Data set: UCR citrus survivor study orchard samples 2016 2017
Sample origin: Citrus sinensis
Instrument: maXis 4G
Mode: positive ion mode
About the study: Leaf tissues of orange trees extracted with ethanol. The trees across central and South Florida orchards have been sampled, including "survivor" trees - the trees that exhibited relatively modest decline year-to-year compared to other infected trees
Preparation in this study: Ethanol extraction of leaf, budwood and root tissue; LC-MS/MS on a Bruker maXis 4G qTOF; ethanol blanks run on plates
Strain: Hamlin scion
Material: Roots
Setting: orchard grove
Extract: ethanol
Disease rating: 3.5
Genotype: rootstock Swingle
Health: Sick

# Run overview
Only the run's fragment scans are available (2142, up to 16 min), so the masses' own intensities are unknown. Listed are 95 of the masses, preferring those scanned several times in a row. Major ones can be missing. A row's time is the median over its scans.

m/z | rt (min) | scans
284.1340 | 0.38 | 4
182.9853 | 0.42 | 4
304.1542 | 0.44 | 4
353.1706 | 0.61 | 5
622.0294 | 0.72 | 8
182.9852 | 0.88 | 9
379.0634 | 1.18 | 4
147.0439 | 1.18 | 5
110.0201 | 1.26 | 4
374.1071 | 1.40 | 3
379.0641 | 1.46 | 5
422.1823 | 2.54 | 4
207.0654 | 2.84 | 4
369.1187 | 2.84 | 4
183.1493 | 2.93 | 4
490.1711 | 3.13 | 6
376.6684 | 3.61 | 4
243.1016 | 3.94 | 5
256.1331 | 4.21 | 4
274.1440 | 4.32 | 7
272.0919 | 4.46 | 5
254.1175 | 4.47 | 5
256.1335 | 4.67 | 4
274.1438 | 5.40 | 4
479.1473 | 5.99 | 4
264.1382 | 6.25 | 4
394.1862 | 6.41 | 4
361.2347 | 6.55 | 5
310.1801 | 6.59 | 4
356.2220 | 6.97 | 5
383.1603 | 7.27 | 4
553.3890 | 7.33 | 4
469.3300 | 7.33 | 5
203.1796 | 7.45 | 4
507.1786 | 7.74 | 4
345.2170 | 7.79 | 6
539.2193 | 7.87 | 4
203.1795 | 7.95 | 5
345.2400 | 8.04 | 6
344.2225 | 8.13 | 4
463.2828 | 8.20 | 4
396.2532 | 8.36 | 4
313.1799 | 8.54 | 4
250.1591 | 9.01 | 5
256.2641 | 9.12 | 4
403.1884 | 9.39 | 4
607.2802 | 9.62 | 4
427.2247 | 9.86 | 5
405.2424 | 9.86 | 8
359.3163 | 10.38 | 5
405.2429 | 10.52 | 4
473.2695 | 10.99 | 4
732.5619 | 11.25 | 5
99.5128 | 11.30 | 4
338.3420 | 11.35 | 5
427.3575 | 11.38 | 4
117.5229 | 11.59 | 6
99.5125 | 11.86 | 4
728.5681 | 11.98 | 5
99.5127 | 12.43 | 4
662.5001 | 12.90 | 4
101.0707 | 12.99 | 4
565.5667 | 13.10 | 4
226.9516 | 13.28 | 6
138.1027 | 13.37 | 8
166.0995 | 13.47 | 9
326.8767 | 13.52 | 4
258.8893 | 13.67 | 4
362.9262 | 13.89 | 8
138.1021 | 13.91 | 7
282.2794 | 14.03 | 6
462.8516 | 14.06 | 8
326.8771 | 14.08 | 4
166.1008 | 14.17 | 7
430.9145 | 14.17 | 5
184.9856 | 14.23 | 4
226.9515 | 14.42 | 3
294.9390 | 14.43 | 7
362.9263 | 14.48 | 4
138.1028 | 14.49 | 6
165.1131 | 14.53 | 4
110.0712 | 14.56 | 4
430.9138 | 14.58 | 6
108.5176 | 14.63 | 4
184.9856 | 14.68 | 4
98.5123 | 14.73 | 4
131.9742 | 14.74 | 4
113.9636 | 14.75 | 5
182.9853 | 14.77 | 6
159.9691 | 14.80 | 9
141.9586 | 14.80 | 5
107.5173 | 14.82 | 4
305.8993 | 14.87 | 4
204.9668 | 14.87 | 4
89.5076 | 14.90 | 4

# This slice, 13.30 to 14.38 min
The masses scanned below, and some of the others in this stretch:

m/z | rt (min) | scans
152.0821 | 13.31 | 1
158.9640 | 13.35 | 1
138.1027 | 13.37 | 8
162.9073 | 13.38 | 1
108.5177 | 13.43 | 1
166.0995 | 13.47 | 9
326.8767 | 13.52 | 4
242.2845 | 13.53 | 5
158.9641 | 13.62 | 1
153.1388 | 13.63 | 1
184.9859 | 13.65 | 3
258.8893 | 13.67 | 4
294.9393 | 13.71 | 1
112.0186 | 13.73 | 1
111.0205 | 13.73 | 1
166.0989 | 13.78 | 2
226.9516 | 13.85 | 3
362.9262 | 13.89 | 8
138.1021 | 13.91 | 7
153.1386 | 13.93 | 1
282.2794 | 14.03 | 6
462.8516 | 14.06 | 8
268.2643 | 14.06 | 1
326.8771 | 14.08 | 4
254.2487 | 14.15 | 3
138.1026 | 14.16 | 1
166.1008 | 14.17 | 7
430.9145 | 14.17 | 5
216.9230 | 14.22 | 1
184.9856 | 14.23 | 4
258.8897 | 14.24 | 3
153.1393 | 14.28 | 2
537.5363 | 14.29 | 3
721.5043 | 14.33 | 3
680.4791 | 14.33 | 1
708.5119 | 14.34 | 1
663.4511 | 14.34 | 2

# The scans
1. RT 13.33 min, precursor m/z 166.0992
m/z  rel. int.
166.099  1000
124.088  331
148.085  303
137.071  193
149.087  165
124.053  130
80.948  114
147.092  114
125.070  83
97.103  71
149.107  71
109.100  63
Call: Losses from the precursor: C2H2O to 124.088, C3H6 to 124.053.

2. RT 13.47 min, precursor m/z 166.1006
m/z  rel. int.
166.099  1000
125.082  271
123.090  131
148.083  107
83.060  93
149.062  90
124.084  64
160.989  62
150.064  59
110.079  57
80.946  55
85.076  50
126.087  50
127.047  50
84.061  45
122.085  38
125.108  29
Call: Unknown.

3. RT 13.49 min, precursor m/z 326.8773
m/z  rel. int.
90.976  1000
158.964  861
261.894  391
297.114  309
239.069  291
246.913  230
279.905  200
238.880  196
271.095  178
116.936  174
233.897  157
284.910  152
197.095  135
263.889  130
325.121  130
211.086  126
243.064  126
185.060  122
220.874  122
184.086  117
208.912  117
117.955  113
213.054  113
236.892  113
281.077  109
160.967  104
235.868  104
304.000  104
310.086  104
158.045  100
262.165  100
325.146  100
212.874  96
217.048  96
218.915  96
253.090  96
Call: Reads as inorganic or metal-containing ion. A better scan would help confirm this. Confidence 0.68.

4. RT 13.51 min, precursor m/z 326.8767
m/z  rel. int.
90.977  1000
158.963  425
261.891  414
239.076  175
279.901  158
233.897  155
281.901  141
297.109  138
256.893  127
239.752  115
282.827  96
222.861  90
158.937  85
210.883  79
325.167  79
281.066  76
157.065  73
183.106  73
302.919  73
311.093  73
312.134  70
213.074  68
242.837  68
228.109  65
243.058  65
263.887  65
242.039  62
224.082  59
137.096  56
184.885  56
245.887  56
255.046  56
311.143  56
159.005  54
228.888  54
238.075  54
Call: Reads as inorganic or metal-containing ion. A better scan would help confirm this. Confidence 0.72.

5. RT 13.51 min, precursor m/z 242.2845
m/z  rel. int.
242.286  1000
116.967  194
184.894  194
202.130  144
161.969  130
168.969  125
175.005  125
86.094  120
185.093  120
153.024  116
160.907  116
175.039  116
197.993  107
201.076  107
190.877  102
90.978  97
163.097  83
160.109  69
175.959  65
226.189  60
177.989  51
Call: Tentative composition C16H36N+.

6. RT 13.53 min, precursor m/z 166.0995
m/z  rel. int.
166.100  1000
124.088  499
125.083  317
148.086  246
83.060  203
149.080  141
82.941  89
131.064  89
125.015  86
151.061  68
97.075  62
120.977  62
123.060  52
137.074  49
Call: Losses from the precursor: C2H2O to 124.088.

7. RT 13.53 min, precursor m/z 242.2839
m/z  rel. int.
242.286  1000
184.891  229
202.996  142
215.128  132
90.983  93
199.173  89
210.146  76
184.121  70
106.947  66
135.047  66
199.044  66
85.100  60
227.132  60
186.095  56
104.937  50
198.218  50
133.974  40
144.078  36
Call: Tentative composition C16H36N+.

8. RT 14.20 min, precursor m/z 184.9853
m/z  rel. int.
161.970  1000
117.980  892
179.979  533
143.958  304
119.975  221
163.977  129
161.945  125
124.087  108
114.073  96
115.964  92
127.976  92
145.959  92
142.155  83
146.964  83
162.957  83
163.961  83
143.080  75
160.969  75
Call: Reads as inorganic or metal-containing ion. Confidence 0.80.

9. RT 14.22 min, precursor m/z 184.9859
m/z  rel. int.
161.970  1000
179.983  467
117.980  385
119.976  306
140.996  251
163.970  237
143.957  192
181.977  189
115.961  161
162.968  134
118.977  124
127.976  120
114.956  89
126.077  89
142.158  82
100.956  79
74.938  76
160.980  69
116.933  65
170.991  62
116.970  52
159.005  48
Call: Reads as inorganic or metal-containing ion. Confidence 0.80.

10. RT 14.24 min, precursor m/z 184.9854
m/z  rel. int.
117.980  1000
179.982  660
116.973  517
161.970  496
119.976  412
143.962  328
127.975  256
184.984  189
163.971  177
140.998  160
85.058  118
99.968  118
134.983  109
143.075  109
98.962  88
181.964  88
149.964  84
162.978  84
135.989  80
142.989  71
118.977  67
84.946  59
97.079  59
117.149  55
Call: Reads as inorganic or metal-containing ion. Confidence 0.80.

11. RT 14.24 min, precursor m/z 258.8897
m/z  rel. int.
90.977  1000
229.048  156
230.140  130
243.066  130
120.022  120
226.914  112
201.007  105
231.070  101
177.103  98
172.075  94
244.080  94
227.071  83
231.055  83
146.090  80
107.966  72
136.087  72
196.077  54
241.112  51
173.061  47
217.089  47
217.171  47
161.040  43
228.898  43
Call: Reads as salt cluster ion (CH5O4Cl2Na3K+). A better scan would help confirm this. Confidence 0.94.

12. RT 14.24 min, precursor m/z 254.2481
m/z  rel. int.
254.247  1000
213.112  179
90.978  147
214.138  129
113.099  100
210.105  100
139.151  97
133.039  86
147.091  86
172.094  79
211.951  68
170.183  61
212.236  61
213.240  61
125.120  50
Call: Tentative composition C16H32NO+. A better scan would help confirm this.

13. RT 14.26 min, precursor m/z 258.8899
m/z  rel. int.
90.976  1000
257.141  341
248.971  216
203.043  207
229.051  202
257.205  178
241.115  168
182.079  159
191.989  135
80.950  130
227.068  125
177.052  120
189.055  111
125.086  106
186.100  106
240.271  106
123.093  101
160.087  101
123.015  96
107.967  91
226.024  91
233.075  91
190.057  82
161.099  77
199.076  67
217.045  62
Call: Reads as salt cluster ion (CH5O4Cl2Na3K+). A better scan would help confirm this. Confidence 0.94.

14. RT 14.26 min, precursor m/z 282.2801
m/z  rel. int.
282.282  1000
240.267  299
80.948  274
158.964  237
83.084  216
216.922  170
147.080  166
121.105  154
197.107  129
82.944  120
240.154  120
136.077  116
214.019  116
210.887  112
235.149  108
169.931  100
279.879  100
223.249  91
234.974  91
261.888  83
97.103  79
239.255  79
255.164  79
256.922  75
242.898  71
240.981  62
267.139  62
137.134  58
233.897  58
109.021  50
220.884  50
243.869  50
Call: Fragments with one fitting formula: 137.134 C10H17+, 83.084 C6H11+.

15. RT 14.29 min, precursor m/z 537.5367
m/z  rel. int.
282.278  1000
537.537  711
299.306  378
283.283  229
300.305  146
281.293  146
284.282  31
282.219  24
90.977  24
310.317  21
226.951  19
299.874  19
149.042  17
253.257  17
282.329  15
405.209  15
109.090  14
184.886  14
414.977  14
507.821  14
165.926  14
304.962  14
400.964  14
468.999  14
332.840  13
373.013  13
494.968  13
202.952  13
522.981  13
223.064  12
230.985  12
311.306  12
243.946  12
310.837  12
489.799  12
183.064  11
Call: Tentatively N-[2-(hexadecanoylamino)ethyl]hexadecanamide, CCCCCCCCCCCCCCCC(=O)NCCNC(=O)CCCCCCCCCCCCCCC or a related isomer (C34H68N2O2, [M+H]+). Confidence 0.66.
Peak assignments: 281.293 C18H37N2+ | 282.278 C18H36NO+ | 299.306 C18H39N2O+ | 537.537 C34H69N2O2+ (precursor)

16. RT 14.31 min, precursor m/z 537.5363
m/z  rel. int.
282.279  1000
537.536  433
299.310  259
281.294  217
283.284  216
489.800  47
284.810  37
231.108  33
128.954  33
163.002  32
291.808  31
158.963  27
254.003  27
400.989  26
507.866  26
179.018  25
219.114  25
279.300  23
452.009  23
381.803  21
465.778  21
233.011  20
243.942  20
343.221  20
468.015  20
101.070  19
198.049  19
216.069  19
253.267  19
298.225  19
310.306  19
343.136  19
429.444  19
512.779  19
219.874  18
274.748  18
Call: Tentatively N-[2-(hexadecanoylamino)ethyl]hexadecanamide, CCCCCCCCCCCCCCCC(=O)NCCNC(=O)CCCCCCCCCCCCCCC or a related isomer (C34H68N2O2, [M+H]+). Confidence 0.69.
Peak assignments: 281.294 C18H37N2+ | 282.279 C18H36NO+ | 537.536 C34H69N2O2+ (precursor)

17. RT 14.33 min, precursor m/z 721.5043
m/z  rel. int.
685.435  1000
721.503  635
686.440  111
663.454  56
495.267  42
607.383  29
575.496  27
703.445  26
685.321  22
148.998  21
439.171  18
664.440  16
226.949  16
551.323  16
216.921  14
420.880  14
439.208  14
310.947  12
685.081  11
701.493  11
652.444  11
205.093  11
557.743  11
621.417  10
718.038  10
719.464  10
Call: Tentative composition C44H70N2O4P+. Another ion of the same compound would help confirm this. Some main peaks are unassigned, so the spectrum may be mixed.

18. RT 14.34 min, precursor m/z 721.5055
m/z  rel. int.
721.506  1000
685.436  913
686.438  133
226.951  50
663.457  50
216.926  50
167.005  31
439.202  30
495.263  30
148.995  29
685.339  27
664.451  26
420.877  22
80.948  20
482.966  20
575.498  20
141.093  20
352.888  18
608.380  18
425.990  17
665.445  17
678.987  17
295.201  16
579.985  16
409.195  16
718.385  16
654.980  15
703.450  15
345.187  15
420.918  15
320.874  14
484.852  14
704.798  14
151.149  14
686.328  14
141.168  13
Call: Tentative composition C44H70N2O4P+. Another ion of the same compound would help confirm this. Some main peaks are unassigned, so the spectrum may be mixed.

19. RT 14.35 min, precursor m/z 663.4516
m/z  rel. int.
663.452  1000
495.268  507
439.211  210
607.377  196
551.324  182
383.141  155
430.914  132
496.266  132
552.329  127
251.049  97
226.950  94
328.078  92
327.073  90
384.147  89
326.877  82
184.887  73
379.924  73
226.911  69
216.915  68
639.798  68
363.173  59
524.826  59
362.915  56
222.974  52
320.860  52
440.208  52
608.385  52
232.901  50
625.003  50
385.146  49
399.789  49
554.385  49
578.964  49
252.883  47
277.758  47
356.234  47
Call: Tentatively Tris(2,4-di-tert-butylphenyl)phosphate, CC(C)(C)c1ccc(OP(=O)(Oc2ccc(C(C)(C)C)cc2C(C)(C)C)Oc2ccc(C(C)(C)C)cc2C(C)(C)C)c(C(C)(C)C)c1 or a related isomer (C42H63O4P, [M+H]+).

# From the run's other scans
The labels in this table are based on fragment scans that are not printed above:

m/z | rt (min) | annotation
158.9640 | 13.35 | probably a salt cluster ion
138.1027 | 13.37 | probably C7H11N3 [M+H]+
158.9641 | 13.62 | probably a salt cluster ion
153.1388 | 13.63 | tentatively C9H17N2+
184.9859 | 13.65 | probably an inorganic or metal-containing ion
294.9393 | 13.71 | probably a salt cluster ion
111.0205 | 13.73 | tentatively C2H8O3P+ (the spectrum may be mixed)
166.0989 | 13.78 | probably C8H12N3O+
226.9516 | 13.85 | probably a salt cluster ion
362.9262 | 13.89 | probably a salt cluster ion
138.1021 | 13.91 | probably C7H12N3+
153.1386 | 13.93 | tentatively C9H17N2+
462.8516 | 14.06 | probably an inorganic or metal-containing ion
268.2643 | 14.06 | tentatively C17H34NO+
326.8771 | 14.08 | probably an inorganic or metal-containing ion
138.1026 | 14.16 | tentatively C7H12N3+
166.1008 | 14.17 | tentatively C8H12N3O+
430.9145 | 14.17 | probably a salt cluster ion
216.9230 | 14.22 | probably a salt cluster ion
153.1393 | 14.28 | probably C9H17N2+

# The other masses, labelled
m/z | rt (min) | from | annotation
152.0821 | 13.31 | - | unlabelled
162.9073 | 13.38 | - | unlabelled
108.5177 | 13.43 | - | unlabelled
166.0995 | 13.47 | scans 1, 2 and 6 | unlabelled
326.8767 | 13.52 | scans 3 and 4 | probably an inorganic or metal-containing ion
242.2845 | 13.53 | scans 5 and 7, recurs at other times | tentatively C16H36N+ (perhaps background, or a peak's tail)
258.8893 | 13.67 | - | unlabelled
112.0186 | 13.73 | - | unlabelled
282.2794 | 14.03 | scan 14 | unlabelled
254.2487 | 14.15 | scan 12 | tentatively C16H32NO+
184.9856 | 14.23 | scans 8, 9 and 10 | probably an inorganic or metal-containing ion
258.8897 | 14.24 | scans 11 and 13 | probably a salt cluster ion
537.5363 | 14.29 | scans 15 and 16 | tentatively N-[2-(hexadecanoylamino)ethyl]hexadecanamide or an isomer, C34H68N2O2 [M+H]+, usually a lab contaminant
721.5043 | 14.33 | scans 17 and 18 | tentatively C44H70N2O4P+ (the spectrum may be mixed)
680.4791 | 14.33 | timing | probably [M+NH4]+ of the molecule that gives 663.4511 (tentatively Tris(2,4-di-tert-butylphenyl)phosphate or an isomer), usually a lab contaminant
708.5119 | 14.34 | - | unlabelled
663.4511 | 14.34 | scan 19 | tentatively Tris(2,4-di-tert-butylphenyl)phosphate or an isomer, C42H63O4P [M+H]+, usually a lab contaminant

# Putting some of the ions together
- At 14.34 min, 2 masses probably come from one molecule, tentatively Tris(2,4-di-tert-butylphenyl)phosphate or an isomer (C42H63O4P), usually a lab contaminant: 663.4511 [M+H]+ and 680.4791 [M+NH4]+.